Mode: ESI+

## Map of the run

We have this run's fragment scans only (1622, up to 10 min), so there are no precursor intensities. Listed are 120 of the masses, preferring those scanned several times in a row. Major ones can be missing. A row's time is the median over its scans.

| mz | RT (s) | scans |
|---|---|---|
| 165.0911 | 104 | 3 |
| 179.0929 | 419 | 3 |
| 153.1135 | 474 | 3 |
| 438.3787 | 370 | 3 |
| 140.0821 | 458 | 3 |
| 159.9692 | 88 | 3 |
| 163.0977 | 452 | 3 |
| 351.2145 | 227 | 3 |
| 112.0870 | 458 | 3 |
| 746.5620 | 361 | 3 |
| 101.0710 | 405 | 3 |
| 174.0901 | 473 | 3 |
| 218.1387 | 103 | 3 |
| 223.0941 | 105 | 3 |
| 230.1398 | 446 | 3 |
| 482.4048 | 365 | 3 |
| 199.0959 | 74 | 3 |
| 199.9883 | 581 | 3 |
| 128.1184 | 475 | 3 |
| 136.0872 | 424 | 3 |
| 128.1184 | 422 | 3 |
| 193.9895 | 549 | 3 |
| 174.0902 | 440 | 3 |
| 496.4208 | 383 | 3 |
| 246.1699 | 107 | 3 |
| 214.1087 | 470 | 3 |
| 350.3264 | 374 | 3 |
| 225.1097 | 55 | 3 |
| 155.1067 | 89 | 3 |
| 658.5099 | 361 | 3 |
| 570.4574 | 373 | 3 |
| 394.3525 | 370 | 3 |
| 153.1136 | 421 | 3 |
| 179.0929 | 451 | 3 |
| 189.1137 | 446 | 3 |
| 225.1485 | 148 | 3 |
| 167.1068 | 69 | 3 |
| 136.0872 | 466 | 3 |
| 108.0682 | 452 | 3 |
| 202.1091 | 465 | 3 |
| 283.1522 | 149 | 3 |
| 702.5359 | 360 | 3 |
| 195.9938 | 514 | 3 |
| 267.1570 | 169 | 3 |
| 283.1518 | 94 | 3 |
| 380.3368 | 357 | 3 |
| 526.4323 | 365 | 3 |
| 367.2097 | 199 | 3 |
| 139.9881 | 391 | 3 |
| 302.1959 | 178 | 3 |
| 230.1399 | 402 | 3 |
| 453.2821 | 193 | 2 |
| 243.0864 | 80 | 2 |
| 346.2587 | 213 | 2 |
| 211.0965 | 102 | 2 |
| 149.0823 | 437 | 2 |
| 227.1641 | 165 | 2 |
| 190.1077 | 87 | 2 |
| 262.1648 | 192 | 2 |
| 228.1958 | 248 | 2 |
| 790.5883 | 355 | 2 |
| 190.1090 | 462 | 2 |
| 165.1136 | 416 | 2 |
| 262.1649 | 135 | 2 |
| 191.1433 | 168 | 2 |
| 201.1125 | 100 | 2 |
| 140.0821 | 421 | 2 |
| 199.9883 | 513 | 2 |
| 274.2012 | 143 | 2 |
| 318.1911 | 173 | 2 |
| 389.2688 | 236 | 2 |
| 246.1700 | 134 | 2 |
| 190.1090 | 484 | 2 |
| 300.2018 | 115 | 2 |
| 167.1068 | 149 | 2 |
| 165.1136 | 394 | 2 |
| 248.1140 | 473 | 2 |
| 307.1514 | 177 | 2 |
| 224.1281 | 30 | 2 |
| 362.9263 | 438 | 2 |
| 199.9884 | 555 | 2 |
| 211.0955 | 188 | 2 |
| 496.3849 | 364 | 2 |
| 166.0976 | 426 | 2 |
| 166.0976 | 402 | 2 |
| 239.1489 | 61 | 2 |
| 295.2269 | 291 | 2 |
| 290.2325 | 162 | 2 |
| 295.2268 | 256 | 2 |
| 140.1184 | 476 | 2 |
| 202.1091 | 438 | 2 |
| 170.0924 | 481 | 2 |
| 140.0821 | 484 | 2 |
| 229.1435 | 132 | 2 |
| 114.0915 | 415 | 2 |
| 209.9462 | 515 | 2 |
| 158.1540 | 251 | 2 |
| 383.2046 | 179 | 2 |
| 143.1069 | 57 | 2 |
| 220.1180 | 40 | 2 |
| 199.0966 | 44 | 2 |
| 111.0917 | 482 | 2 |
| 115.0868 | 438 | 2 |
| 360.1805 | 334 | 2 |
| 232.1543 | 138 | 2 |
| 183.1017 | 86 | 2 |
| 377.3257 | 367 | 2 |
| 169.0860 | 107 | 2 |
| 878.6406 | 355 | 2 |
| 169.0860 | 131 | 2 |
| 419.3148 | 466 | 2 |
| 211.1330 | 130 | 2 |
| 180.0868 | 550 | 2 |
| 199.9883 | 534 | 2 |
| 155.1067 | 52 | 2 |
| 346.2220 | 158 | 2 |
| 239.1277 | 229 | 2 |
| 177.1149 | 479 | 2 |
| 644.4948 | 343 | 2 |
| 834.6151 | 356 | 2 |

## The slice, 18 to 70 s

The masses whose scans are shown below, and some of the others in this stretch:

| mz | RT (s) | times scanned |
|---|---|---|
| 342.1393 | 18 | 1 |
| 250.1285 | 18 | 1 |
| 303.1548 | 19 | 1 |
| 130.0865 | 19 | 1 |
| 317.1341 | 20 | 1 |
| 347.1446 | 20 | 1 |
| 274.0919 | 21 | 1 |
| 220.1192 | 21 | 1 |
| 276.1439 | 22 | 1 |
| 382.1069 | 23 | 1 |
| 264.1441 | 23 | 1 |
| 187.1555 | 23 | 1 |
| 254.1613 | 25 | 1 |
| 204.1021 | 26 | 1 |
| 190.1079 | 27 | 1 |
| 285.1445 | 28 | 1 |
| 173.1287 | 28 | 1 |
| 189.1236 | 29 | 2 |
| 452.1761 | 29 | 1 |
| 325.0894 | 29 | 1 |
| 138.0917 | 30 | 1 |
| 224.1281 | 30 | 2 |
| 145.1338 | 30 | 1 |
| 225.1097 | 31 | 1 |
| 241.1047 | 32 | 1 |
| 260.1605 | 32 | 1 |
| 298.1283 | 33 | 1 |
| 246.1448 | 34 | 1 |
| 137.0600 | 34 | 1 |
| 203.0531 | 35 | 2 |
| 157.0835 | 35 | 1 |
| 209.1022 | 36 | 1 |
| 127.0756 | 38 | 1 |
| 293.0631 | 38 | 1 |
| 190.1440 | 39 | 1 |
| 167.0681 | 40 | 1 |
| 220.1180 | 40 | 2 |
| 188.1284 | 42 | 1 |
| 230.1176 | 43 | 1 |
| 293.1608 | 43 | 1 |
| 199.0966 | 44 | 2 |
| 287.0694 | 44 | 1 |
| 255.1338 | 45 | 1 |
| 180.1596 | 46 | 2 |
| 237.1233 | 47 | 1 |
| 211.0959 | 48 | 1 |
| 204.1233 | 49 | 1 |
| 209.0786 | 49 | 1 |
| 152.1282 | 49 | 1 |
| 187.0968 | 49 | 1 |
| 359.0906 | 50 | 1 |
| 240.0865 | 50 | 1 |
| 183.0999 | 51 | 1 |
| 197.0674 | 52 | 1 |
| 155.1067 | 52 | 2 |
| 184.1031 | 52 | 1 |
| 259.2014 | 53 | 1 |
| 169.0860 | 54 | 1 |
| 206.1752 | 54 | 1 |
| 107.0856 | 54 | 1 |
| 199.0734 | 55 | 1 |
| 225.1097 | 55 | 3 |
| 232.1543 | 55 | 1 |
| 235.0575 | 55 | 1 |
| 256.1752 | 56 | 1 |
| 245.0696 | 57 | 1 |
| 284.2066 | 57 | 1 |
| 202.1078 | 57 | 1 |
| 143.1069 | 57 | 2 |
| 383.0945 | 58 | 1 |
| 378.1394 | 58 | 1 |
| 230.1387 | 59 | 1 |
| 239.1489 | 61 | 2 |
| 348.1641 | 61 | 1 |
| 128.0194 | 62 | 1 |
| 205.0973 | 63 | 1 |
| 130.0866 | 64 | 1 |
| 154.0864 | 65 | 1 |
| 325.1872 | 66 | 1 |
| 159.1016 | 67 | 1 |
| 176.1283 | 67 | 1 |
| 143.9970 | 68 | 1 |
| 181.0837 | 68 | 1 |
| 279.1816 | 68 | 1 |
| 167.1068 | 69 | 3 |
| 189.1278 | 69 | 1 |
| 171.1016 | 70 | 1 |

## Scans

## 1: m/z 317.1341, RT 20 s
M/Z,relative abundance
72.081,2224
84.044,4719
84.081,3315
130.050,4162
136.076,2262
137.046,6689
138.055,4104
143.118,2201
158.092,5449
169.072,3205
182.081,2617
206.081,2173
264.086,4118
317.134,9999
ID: Ion formula probably C13H21N2O7+. This ion alone may not settle the call. (p = 0.54).
Fragment ions: 317.134: C13H21N2O7+ precursor; 264.086: C13H14NO5+ loss of 2 H2O + NH3; 206.081: C11H12NO3+; 182.081: C9H12NO3+; 143.118: C7H15N2O+; 138.055: C7H8NO2+; 136.076: C8H10NO+; 130.050: C5H8NO3+; 84.081: C5H10N+; 84.044: C4H6NO+; 72.081: C4H10N+

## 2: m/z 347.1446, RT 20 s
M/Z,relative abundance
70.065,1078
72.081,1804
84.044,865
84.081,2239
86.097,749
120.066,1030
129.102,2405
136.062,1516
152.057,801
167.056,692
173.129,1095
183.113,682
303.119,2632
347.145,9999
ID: Formula candidates: C14H23N2O8+ 0.50. The first would be C14H22N2O8 as [M+H]+. If C14H23N2O8+: peaks explained: 303.119 C12H19N2O7+, 183.113 C9H15N2O2+, 173.129 C8H17N2O2+, 129.102 C6H13N2O+, 120.066 C4H10NO3+, 86.097 C5H12N+, 84.081 C5H10N+, 84.044 C4H6NO+, 72.081 C4H10N+, 70.065 C4H8N+. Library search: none.

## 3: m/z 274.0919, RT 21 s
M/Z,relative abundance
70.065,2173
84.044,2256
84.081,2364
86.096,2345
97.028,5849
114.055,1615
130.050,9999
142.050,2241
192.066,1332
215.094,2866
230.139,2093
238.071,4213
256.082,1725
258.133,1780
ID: Ion formula C11H16NO7+; adduct and structure open. (p = 0.99).
Fragment ions: 256.082: C11H14NO6+ loss of H2O; 238.071: C11H12NO5+ loss of 2 H2O; 192.066: C10H10NO3+; 142.050: C6H8NO3+; 130.050: C5H8NO3+; 114.055: C5H8NO2+; 97.028: C5H5O2+; 86.096: C5H12N+; 84.081: C5H10N+; 84.044: C4H6NO+; 70.065: C4H8N+
Chance of each structure for C11H17NO8 [M+H-H2O]+: N-Fructosyl pyroglutamate, O=C(O)C1CCC(=O)N1CC1(O)OC(CO)C(O)C1O, p=12%; O=C(O)C1CCC(=O)N1CC1(O)OCC(O)C(O)C1O, p=7%; O=C(CN1C(=O)CCC1C(=O)O)C(O)C(O)C(O)CO, p=4%; something else, p=77%

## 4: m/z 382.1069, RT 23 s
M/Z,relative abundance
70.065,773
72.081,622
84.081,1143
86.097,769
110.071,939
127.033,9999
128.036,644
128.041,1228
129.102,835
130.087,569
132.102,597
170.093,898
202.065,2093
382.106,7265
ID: Level 4: C16H19N3O6S | [M+H]+.
Fragment ions: 382.106: C16H20N3O6S+ precursor; 170.093: C7H12N3O2+; 132.102: C6H14NO2+; 130.087: C6H12NO2+; 129.102: C6H13N2O+; 127.033: C5H7N2S+; 110.071: C5H8N3+; 86.097: C5H12N+; 84.081: C5H10N+; 72.081: C4H10N+; 70.065: C4H8N+

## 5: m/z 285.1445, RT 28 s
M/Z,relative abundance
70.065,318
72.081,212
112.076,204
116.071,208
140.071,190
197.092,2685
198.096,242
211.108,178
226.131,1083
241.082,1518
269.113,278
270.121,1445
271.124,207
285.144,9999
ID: [M+H]+ of C13H20N2O5. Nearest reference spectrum Palythene, CC=CNC1=C(OC)C(=NCC(=O)O)CC(O)(CO)C1; the fit is partial, so an isomer is as likely. The isomer CCC=NC1=C(OC)C(=NCC(=O)O)CC(O)(CO)C1 fits about as well.
Fragment ions: 285.144: C13H21N2O5+ precursor; 270.121: C12H18N2O5+•; 241.082: C10H13N2O5+ loss of C3H8; 226.131: C11H18N2O3+•; 197.092: C9H13N2O3+ loss of C4H8O2

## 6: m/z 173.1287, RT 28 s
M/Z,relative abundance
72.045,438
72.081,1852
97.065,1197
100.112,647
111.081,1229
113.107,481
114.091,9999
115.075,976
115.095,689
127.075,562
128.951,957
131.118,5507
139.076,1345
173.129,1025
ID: Formula C8H16N2O2, ion [M+H]+. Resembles N-(4-acetamidobutyl)acetamide (CC(=O)NCCCCNC(C)=O) but not peak for peak; possibly an isomer.
Fragment ions: 173.129: C8H17N2O2+ precursor; 131.118: C6H15N2O+ loss of C2H2O; 115.075: C6H11O2+ loss of C2H6N2; 114.091: C6H12NO+ loss of C2H5NO; 113.107: C6H13N2+ loss of C2H4O2; 72.081: C4H10N+; 72.045: C3H6NO+

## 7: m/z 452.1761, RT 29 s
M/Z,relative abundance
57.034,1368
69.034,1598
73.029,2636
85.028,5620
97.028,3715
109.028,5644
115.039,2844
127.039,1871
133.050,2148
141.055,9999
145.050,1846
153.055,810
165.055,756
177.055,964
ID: Ion C18H30NO12+, likely [M+NH4]+ of C18H26O12; structure open. (p = 0.98).
Fragment ions: 177.055: C10H9O3+; 165.055: C9H9O3+; 153.055: C8H9O3+; 145.050: C6H9O4+; 141.055: C7H9O3+; 133.050: C5H9O4+; 127.039: C6H7O3+; 115.039: C5H7O3+; 109.028: C6H5O2+; 97.028: C5H5O2+; 85.028: C4H5O2+; 73.029: C3H5O2+; 69.034: C4H5O+; 57.034: C3H5O+

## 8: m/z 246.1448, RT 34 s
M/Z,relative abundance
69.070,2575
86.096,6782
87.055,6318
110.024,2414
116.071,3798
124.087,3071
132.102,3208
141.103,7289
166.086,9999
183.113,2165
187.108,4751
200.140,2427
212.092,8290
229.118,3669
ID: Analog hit: aspartylleucine | CC(C)CC(NC(=O)C(N)CC(=O)O)C(=O)O | [M+H]+ | delta -0.9840 | +HN -O. That gives C10H19N3O4 ([M+H]+). The scaffold is a hypothesis.
Fragment ions: 229.118: C10H17N2O4+ loss of NH3; 200.140: C9H18N3O2+ loss of CH2O2; 187.108: C8H15N2O3+ loss of C2H5NO; 183.113: C9H15N2O2+ loss of CH5NO2; 166.086: C9H12NO2+; 141.103: C7H13N2O+; 132.102: C6H14NO2+; 116.071: C5H10NO2+; 110.024: C5H4NO2+; 87.055: C3H7N2O+; 86.096: C5H12N+; 69.070: C5H9+

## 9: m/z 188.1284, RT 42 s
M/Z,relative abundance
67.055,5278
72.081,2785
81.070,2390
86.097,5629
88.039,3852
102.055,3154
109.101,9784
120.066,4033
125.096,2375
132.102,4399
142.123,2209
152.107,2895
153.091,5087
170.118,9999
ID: Ion formula probably C9H18NO3+. (p = 0.81).
Fragment ions: 170.118: C9H16NO2+ loss of H2O; 153.091: C9H13O2+ loss of H2O + NH3; 152.107: C9H14NO+ loss of 2 H2O; 142.123: C8H16NO+ loss of CH2O2; 132.102: C6H14NO2+ loss of C3H4O; 125.096: C8H13O+ loss of CH5NO2; 120.066: C4H10NO3+ loss of C5H8; 109.101: C8H13+ loss of CH5NO3; 102.055: C4H8NO2+ loss of C5H10O; 88.039: C3H6NO2+; 86.097: C5H12N+; 81.070: C6H9+; 72.081: C4H10N+; 67.055: C5H7+

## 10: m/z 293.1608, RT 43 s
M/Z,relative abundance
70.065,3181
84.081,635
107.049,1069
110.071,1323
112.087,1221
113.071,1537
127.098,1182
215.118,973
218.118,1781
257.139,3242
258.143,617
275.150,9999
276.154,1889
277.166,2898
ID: Ion formula probably C14H21N4O3+. (p = 0.53).
Fragment ions: 275.150: C14H19N4O2+ loss of H2O; 257.139: C14H17N4O+ loss of 2 H2O; 218.118: C13H16NO2+ loss of CH5N3O; 215.118: C13H15N2O+ loss of CH6N2O2; 127.098: C5H11N4+; 113.071: C5H9N2O+; 112.087: C5H10N3+; 110.071: C5H8N3+; 107.049: C7H7O+; 84.081: C5H10N+; 70.065: C4H8N+
Chance of each structure for C14H20N4O3 [M+H]+: N=C(N)NCCCCNC(=O)C(=O)Cc1ccc(O)cc1 (in silico), p=9%; NC(N)=NCCCC(N)C(=O)OC(=O)Cc1ccccc1, p=4%; something else, p=87%

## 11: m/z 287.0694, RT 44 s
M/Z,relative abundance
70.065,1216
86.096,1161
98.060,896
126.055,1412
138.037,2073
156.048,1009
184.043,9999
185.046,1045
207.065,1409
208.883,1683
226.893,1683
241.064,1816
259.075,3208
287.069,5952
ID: Ion formula C11H15N2O5S+; adduct and structure open. (p = 0.99).
Fragment ions: 287.069: C11H15N2O5S+ precursor; 259.075: C10H15N2O4S+ loss of CO; 241.064: C10H13N2O3S+ loss of CH2O2; 207.065: C11H11O4+ loss of H4N2OS; 184.043: C8H10NO2S+; 156.048: C7H10NOS+; 138.037: C7H8NS+; 126.055: C6H8NO2+; 98.060: C5H8NO+; 86.096: C5H12N+; 70.065: C4H8N+

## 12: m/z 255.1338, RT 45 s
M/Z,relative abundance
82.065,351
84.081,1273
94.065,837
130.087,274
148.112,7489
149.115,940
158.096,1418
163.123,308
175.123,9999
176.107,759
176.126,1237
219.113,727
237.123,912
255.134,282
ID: Tentatively pyrraline, NC(CCCCn1c(C=O)ccc1CO)C(=O)O (C12H18N2O4, [M+H]+). (p = 0.69). Likely class: Carboxylic acids and derivatives.
Fragment ions: 255.134: C12H19N2O4+ precursor; 237.123: C12H17N2O3+ loss of H2O; 219.113: C12H15N2O2+ loss of 2 H2O; 176.107: C11H14NO+ loss of CH5NO3; 175.123: C11H15N2+ loss of CH4O4; 158.096: C11H12N+; 148.112: C10H14N+; 94.065: C6H8N+; 84.081: C5H10N+
Chance of each structure for C12H18N2O4 [M+H]+: pyrraline, NC(CCCCn1c(C=O)ccc1CO)C(=O)O, p=69%; NC(CCCCc1cc(CO)[nH]c1C=O)C(=O)O, p=4%; something else, p=27%

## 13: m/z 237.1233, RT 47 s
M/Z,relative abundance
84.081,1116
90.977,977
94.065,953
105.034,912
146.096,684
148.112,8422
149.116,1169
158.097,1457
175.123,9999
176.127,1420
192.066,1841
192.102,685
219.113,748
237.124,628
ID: Elutes with scan 12, and together they fit one molecule, C12H18N2O4, as [M+H]+ there and [M+H-H2O]+ here. That would make the ion C12H17N2O3+.
Fragment ions: 237.124: C12H17N2O3+ precursor; 219.113: C12H15N2O2+ loss of H2O; 192.102: C11H14NO2+ loss of CH3NO; 192.066: C10H10NO3+ loss of C2H7N; 175.123: C11H15N2+ loss of CH2O3; 158.097: C11H12N+ loss of CH5NO3; 148.112: C10H14N+ loss of C2H3NO3; 146.096: C10H12N+ loss of C2H5NO3; 105.034: C7H5O+; 94.065: C6H8N+; 84.081: C5H10N+
Chance of each structure for C12H18N2O4 [M+H-H2O]+: pyrraline, NC(CCCCn1c(C=O)ccc1CO)C(=O)O, p=15%; something else, p=85%

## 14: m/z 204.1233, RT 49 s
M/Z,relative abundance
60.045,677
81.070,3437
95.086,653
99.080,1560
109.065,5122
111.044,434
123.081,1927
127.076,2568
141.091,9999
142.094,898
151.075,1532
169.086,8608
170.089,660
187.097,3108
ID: Ion formula C9H18NO4+; adduct and structure open. (p = 1.00).
Fragment ions: 187.097: C9H15O4+ loss of NH3; 169.086: C9H13O3+ loss of H2O + NH3; 151.075: C9H11O2+ loss of 2 H2O + NH3; 141.091: C8H13O2+ loss of CH5NO2; 127.076: C7H11O2+ loss of C2H7NO2; 123.081: C8H11O+; 111.044: C6H7O2+; 109.065: C7H9O+; 99.080: C6H11O+; 95.086: C7H11+; 81.070: C6H9+

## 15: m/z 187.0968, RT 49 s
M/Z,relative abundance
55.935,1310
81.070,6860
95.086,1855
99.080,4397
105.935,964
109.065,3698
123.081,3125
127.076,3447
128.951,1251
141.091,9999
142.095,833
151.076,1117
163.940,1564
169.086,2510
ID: Ion formula C9H15O4+; adduct and structure open. (p = 1.00).
Fragment ions: 169.086: C9H13O3+ loss of H2O; 151.076: C9H11O2+ loss of 2 H2O; 141.091: C8H13O2+ loss of CH2O2; 127.076: C7H11O2+ loss of C2H4O2; 123.081: C8H11O+ loss of CH2O2 + H2O; 109.065: C7H9O+ loss of C2H6O3; 99.080: C6H11O+ loss of C3H4O3; 95.086: C7H11+ loss of C2H4O4; 81.070: C6H9+

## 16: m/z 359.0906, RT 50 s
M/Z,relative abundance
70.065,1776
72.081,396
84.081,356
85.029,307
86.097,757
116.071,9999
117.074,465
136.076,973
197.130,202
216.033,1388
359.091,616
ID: Ion C14H19N2O7S+, likely [M+H]+ of C14H18N2O7S; structure open. (p = 0.99). Likely class: Carboxylic acids and derivatives.
Fragment ions: 359.091: C14H19N2O7S+ precursor; 216.033: C8H10NO4S+; 136.076: C8H10NO+; 116.071: C5H10NO2+; 86.097: C5H12N+; 70.065: C4H8N+
Chance of each structure for C14H18N2O7S [M+H]+: NC(Cc1ccc(OS(=O)(=O)O)cc1)C(=O)N1CCCC1C(=O)O (in silico), p=21%; something else, p=79%

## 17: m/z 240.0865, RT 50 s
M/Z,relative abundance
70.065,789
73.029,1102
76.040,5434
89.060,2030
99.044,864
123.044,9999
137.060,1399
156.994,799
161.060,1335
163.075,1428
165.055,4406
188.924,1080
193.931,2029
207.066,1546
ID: Ion C11H14NO5+, likely [M+H]+ of C11H13NO5; structure open. (p = 0.93). Likely class: Carboxylic acids and derivatives.
Fragment ions: 165.055: C9H9O3+ loss of C2H5NO2; 163.075: C10H11O2+ loss of CH3NO3; 161.060: C10H9O2+ loss of CH5NO3; 137.060: C8H9O2+; 123.044: C7H7O2+; 99.044: C5H7O2+; 89.060: C4H9O2+; 76.040: C2H6NO2+; 73.029: C3H5O2+; 70.065: C4H8N+
Chance of each structure for C11H13NO5 [M+H]+: 2-[3-(3,4-dihydroxyphenyl)propanoylamino]acetic acid, O=C(O)CNC(=O)CCc1ccc(O)c(O)c1 (in silico), p=20%; something else, p=80%

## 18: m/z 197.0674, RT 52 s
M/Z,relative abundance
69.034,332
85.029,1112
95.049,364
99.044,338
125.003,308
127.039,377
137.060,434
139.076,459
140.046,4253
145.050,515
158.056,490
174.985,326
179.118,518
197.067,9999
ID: Ion C7H9N4O3+, likely [M+H]+ of C7H8N4O3; structure open. (p = 0.95).
Fragment ions: 197.067: C7H9N4O3+ precursor; 158.056: C5H8N3O3+ loss of C2HN; 140.046: C5H6N3O2+ loss of C2H3NO; 99.044: C5H7O2+ loss of C2H2N4O; 85.029: C4H5O2+; 69.034: C4H5O+
Chance of each structure for C7H8N4O3 [M+H]+: 1,7-dimethyluric acid, Cn1c(=O)[nH]c2[nH]c(=O)n(C)c2c1=O, p=21%; 1,9-dimethyluric acid, Cn1c(=O)[nH]c2c([nH]c(=O)n2C)c1=O, p=4%; 1,3-dimethyluric acid, Cn1c(=O)c2[nH]c(=O)[nH]c2n(C)c1=O, p=4%; something else, p=71%

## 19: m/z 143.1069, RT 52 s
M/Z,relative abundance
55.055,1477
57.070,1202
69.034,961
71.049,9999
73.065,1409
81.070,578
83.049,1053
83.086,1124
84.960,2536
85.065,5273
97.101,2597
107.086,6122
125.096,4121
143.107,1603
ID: Ion formula C8H15O2+; adduct and structure open. (p = 1.00).
Fragment ions: 143.107: C8H15O2+ precursor; 125.096: C8H13O+ loss of H2O; 107.086: C8H11+ loss of 2 H2O; 97.101: C7H13+ loss of CH2O2; 85.065: C5H9O+ loss of C3H6O; 83.086: C6H11+ loss of C2H4O2; 83.049: C5H7O+ loss of C3H8O; 81.070: C6H9+ loss of C2H6O2; 73.065: C4H9O+ loss of C4H6O; 71.049: C4H7O+ loss of C4H8O; 69.034: C4H5O+ loss of C4H10O; 57.070: C4H9+ loss of C4H6O2; 55.055: C4H7+ loss of C4H8O2

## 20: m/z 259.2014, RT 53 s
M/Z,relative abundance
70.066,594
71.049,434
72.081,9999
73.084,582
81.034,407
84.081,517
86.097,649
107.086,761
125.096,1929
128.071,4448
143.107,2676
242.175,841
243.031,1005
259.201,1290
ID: Ion C13H27N2O3+, likely [M+H]+ of C13H26N2O3; structure open. (p = 0.95).
Fragment ions: 259.201: C13H27N2O3+ precursor; 242.175: C13H24NO3+ loss of NH3; 143.107: C8H15O2+; 128.071: C6H10NO2+; 125.096: C8H13O+; 107.086: C8H11+; 86.097: C5H12N+; 84.081: C5H10N+; 81.034: C5H5O+; 72.081: C4H10N+; 71.049: C4H7O+; 70.066: C4H8N+
Chance of each structure for C13H26N2O3 [M+H]+: NCCCCNC(=O)CCCCCCCC(=O)O (in silico), p=15%; something else, p=85%

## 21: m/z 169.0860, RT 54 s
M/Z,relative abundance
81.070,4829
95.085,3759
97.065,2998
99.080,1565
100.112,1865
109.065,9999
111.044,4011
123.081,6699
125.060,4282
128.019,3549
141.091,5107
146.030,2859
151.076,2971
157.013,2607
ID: Level 4: C9H13O3+.
Fragment ions: 151.076: C9H11O2+ loss of H2O; 141.091: C8H13O2+ loss of CO; 125.060: C7H9O2+ loss of C2H4O; 123.081: C8H11O+ loss of CH2O2; 111.044: C6H7O2+ loss of C3H6O; 109.065: C7H9O+ loss of C2H4O2; 99.080: C6H11O+ loss of C3H2O2; 97.065: C6H9O+ loss of C3H4O2; 95.085: C7H11+ loss of C2H2O3; 81.070: C6H9+ loss of C3H4O3

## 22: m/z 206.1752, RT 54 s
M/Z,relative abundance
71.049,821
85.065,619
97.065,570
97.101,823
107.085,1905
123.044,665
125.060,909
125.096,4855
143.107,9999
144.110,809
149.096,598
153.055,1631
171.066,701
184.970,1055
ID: Ion C10H24NO3+, likely [M+NH4]+ of C10H20O3; structure open. (p = 0.96).
Fragment ions: 143.107: C8H15O2+; 125.096: C8H13O+; 107.085: C8H11+; 97.101: C7H13+; 97.065: C6H9O+; 85.065: C5H9O+; 71.049: C4H7O+

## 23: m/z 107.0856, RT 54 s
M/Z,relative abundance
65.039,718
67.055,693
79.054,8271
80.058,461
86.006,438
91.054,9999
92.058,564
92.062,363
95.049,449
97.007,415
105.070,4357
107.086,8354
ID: Ion formula C8H11+; adduct and structure open. (p = 1.00).
Fragment ions: 107.086: C8H11+ precursor; 91.054: C7H7+ loss of CH4; 79.054: C6H7+ loss of C2H4; 67.055: C5H7+ loss of C3H4; 65.039: C5H5+ loss of C3H6

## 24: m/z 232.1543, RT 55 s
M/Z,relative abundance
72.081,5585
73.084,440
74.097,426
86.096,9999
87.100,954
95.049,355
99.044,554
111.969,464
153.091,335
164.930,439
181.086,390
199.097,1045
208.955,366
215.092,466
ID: Ion formula C11H22NO4+; adduct and structure open. (p = 1.00).
Fragment ions: 99.044: C5H7O2+; 86.096: C5H12N+; 74.097: C4H12N+; 72.081: C4H10N+

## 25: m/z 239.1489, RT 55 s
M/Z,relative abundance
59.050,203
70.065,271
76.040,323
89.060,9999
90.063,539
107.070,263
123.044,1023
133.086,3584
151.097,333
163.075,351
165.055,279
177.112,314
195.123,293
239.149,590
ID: Ion formula C10H23O6+; adduct and structure open. May be an in-source fragment. (p = 0.99).
Fragment ions: 239.149: C10H23O6+ precursor; 133.086: C6H13O3+; 123.044: C7H7O2+; 89.060: C4H9O2+

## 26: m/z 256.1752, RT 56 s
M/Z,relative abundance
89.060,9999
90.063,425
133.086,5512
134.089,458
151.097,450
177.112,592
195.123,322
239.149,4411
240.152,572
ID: [M+NH4]+ of C10H22O6: pentaethylene glycol, OCCOCCOCCOCCOCCO. (p = 0.91).
Fragment ions: 239.149: C10H23O6+ loss of NH3; 177.112: C8H17O4+ (piece *CCOCCOCCOCCO); 151.097: C6H15O4+ (piece *OCCOCCOCCO); 133.086: C6H13O3+ (piece *CCOCCOCCO); 89.060: C4H9O2+ (piece *CCOCCO)
Chance of each structure for C10H22O6 [M+NH4]+: pentaethylene glycol, OCCOCCOCCOCCOCCO, p=91%; something else, p=9%

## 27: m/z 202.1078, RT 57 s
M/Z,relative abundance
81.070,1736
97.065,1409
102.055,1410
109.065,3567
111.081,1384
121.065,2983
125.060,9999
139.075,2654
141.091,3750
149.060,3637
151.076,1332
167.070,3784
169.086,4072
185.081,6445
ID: Ion formula C9H16NO4+; adduct and structure open. (p = 0.98).
Fragment ions: 185.081: C9H13O4+ loss of NH3; 167.070: C9H11O3+ loss of H2O + NH3; 149.060: C9H9O2+ loss of 2 H2O + NH3; 141.091: C8H13O2+ loss of CH3NO2; 139.075: C8H11O2+ loss of CH5NO2; 125.060: C7H9O2+ loss of C2H7NO2; 121.065: C8H9O+; 111.081: C7H11O+ loss of C2H5NO3; 109.065: C7H9O+ loss of C2H7NO3; 97.065: C6H9O+; 81.070: C6H9+

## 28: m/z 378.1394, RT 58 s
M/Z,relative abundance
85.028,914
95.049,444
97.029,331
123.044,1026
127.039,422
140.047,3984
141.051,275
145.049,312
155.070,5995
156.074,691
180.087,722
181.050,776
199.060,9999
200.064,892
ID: [M+NH4]+ of C15H20O10: Glucosyringic acid, COc1cc(C(=O)O)cc(OC)c1OC1OC(CO)C(O)C(O)C1O, or an isomer much like it. (p = 0.94).
Fragment ions: 199.060: C9H11O5+; 181.050: C9H9O4+; 180.087: C6H14NO5+; 155.070: C8H11O3+; 140.047: C7H8O3+•; 127.039: C6H7O3+; 123.044: C7H7O2+; 95.049: C6H7O+; 85.028: C4H5O2+
Chance of each structure for C15H20O10 [M+NH4]+: Glucosyringic acid, COc1cc(C(=O)O)cc(OC)c1OC1OC(CO)C(O)C(O)C1O, p=40%; Benzoic acid + 1O, 2MeO, O-Hex, COc1cc(C(=O)OC2OC(CO)C(O)C(O)C2O)cc(OC)c1O, p=12%; something else, p=48%

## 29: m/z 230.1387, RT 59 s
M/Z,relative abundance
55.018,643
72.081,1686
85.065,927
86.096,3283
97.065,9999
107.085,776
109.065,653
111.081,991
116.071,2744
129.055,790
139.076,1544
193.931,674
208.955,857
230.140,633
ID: Ion formula C11H20NO4+; adduct and structure open. (p = 1.00).
Fragment ions: 230.140: C11H20NO4+ precursor; 139.076: C8H11O2+ loss of C3H9NO2; 129.055: C6H9O3+; 111.081: C7H11O+; 109.065: C7H9O+; 107.085: C8H11+; 97.065: C6H9O+; 85.065: C5H9O+; 55.018: C3H3O+

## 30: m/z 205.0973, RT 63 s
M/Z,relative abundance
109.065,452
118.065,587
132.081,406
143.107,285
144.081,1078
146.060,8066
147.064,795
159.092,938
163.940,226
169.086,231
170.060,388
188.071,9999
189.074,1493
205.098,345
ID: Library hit: Tryptophan; C11H12N2O2; [M+H]+; NC(Cc1c[nH]c2ccccc12)C(=O)O. Ambiguous: O=C(O)CNCc1c[nH]c2ccccc12 fits too.
Fragment ions: 205.098: C11H13N2O2+ precursor; 188.071: C11H10NO2+ loss of NH3; 170.060: C11H8NO+ loss of H2O + NH3; 159.092: C10H11N2+ loss of CH2O2; 146.060: C9H8NO+ loss of C2H5NO; 144.081: C10H10N+ loss of CH3NO2; 132.081: C9H10N+ loss of C2H3NO2; 118.065: C8H8N+ loss of C3H5NO2

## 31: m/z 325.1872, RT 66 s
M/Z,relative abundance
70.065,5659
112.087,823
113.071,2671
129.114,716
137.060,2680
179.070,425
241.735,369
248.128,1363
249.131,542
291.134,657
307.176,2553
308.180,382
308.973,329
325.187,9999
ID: Ion formula C15H25N4O4+; adduct and structure open. (p = 0.98).
Fragment ions: 325.187: C15H25N4O4+ precursor; 307.176: C15H23N4O3+ loss of H2O; 248.128: C14H18NO3+ loss of CH7N3O; 179.070: C10H11O3+; 137.060: C8H9O2+; 129.114: C5H13N4+; 113.071: C5H9N2O+; 112.087: C5H10N3+; 70.065: C4H8N+
Chance of each structure for C15H24N4O4 [M+H]+: COc1cc(CCC(=O)NCCC(O)CNC(=N)N)ccc1O (in silico), p=13%; something else, p=87%

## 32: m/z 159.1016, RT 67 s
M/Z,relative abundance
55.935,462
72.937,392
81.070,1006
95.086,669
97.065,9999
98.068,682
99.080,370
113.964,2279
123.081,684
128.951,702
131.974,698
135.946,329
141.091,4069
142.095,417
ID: Ion C8H15O3+, likely [M+H]+ of C8H14O3; structure open. (p = 0.96).
Fragment ions: 141.091: C8H13O2+ loss of H2O; 123.081: C8H11O+ loss of 2 H2O; 97.065: C6H9O+ loss of C2H6O2; 95.086: C7H11+ loss of CH2O2 + H2O; 81.070: C6H9+ loss of C2H6O3

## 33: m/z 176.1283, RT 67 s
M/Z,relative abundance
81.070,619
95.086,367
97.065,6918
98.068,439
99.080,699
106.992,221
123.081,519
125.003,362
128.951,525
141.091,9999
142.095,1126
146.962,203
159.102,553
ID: Comes out with scan 32, and together they fit one molecule, C8H14O3, as [M+H]+ there and [M+NH4]+ here. That would make the ion C8H18NO3+.
Fragment ions: 159.102: C8H15O3+ loss of NH3; 141.091: C8H13O2+ loss of H2O + NH3; 123.081: C8H11O+ loss of 2 H2O + NH3; 99.080: C6H11O+ loss of C2H7NO2; 97.065: C6H9O+; 81.070: C6H9+
Chance of each structure for C8H14O3 [M+NH4]+: 5-ethyl-5-[(1R)-1-hydroxyethyl]oxolan-2-one, CCC1(C(C)O)CCC(=O)O1, p=5%; 4-ethyl-5-oxohexanoic acid, CCC(CCC(=O)O)C(C)=O, p=5%; 6-(1-hydroxyethyl)-5-methyloxan-2-one, CC(O)C1OC(=O)CCC1C, p=4%; something else, p=86%

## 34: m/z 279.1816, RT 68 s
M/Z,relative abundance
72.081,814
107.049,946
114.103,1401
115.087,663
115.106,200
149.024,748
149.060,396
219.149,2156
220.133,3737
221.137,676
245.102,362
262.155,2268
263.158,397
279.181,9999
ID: Ion C14H23N4O2+, likely [M+H]+ of C14H22N4O2; structure open. (p = 0.95).
Fragment ions: 279.181: C14H23N4O2+ precursor; 262.155: C14H20N3O2+ loss of NH3; 220.133: C13H18NO2+ loss of CH5N3; 219.149: C13H19N2O+ loss of CH4N2O; 149.060: C9H9O2+; 115.087: C5H11N2O+; 114.103: C5H12N3+; 107.049: C7H7O+; 72.081: C4H10N+
Chance of each structure for C14H22N4O2 [M+H]+: N=C(N)NCCCCNC(=O)CCc1ccc(O)cc1 (in silico), p=22%; something else, p=78%

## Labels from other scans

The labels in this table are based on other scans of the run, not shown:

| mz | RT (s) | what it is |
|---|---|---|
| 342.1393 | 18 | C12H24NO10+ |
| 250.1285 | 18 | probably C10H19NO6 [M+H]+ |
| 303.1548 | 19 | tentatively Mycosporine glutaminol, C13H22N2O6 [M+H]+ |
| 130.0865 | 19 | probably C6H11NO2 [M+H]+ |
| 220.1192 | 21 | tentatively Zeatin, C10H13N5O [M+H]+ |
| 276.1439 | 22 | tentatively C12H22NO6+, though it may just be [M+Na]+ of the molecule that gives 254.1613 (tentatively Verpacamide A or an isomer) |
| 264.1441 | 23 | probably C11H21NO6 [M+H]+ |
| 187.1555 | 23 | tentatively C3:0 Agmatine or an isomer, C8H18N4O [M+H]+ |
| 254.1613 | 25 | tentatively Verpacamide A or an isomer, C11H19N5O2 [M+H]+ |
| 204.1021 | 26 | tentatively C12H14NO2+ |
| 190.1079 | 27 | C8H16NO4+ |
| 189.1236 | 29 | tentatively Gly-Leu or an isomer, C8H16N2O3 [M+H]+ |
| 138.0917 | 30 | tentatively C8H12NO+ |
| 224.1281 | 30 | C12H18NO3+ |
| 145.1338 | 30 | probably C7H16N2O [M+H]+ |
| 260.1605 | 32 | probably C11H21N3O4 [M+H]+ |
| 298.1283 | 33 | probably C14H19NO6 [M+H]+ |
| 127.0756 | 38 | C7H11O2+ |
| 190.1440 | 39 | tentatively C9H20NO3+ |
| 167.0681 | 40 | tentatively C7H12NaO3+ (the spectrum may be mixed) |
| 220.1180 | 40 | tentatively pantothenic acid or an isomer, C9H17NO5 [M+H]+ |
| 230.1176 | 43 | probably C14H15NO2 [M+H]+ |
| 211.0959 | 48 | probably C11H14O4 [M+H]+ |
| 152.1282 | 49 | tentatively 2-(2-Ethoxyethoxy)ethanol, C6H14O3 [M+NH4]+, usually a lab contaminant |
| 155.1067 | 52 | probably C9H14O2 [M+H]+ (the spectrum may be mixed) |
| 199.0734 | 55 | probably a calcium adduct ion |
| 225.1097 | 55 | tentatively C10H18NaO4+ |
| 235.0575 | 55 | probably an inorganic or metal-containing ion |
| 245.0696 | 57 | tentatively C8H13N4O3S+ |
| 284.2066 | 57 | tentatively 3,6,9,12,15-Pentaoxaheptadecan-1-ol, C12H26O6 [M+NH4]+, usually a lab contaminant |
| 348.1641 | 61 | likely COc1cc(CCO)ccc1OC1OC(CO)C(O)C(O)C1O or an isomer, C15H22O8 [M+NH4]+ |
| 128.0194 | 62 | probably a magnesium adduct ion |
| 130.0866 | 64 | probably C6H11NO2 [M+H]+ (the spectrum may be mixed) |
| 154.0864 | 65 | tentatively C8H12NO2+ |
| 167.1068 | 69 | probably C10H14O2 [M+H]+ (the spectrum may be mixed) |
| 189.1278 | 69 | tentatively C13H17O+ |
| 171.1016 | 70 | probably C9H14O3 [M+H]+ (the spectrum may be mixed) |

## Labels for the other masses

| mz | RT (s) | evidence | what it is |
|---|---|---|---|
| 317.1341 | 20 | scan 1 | tentatively C13H21N2O7+ |
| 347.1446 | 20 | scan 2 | unlabelled |
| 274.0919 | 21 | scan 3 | C11H16NO7+ |
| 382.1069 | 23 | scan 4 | probably C16H19N3O6S [M+H]+ |
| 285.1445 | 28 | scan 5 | tentatively Palythene or an isomer, C13H20N2O5 [M+H]+ |
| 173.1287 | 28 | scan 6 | tentatively N-(4-acetamidobutyl)acetamide or an isomer, C8H16N2O2 [M+H]+ |
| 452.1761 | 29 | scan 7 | probably C18H26O12 [M+NH4]+ |
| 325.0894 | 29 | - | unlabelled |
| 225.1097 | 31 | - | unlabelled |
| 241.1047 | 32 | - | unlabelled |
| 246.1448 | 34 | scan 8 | probably C10H19N3O4 [M+H]+ |
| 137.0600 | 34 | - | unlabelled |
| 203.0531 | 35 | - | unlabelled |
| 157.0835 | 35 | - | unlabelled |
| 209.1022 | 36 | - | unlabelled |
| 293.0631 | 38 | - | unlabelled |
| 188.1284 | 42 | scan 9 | tentatively C9H18NO3+ |
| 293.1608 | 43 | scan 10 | tentatively C14H21N4O3+ |
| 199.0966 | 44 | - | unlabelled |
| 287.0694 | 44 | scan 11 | C11H15N2O5S+ |
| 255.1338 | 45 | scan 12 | tentatively pyrraline, C12H18N2O4 [M+H]+ |
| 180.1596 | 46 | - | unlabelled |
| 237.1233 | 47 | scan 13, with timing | probably [M+H-H2O]+ of the molecule that gives 255.1338 (tentatively pyrraline) |
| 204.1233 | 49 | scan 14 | C9H18NO4+ |
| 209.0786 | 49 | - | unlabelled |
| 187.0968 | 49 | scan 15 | C9H15O4+ |
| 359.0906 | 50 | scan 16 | probably C14H18N2O7S [M+H]+ |
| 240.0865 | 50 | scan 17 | probably C11H13NO5 [M+H]+ |
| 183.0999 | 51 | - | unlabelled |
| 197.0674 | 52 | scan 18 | probably C7H8N4O3 [M+H]+ |
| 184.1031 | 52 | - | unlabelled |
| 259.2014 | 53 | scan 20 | probably C13H26N2O3 [M+H]+ |
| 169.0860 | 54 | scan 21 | C9H13O3+ |
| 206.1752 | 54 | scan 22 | probably C10H20O3 [M+NH4]+ |
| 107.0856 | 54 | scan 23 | C8H11+ |
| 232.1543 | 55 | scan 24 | C11H22NO4+ |
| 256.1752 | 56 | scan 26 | pentaethylene glycol, C10H22O6 [M+NH4]+, usually a lab contaminant |
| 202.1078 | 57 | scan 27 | C9H16NO4+ |
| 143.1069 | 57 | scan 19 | C8H15O2+ |
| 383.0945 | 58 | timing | probably [M+Na]+ of the molecule that gives 378.1394 (Glucosyringic acid or an isomer) |
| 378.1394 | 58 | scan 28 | Glucosyringic acid or an isomer, C15H20O10 [M+NH4]+ |
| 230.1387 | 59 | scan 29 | C11H20NO4+ |
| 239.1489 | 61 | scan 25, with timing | probably [M+H]+ of the molecule that gives 256.1752 (pentaethylene glycol), usually a lab contaminant |
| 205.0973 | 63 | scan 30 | putatively Tryptophan or an isomer, C11H12N2O2 [M+H]+ |
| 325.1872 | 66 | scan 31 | C15H25N4O4+ |
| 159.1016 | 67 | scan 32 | probably C8H14O3 [M+H]+ |
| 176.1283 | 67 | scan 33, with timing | probably [M+NH4]+ of the molecule that gives 159.1016 (C8H14O3) |
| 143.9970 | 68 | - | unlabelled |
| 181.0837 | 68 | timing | probably [M+Na]+ of the molecule that gives 159.1016 (C8H14O3) |
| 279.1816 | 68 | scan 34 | probably C14H22N4O2 [M+H]+ |

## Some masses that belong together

- At 45 s, 2 masses probably come from one molecule, tentatively pyrraline (C12H18N2O4): 255.1338 [M+H]+ and 237.1233 [M+H-H2O]+.
- At 56 s, 2 masses probably come from one molecule, pentaethylene glycol (C10H22O6), usually a lab contaminant: 256.1752 [M+NH4]+ and 239.1489 [M+H]+.
- At 58 s, 2 masses probably come from one molecule, Glucosyringic acid or an isomer (C15H20O10): 378.1394 [M+NH4]+ and 383.0945 [M+Na]+.
- At 67 s, 3 masses probably come from one molecule, C8H14O3: 159.1016 [M+H]+, 181.0837 [M+Na]+ and 176.1283 [M+NH4]+.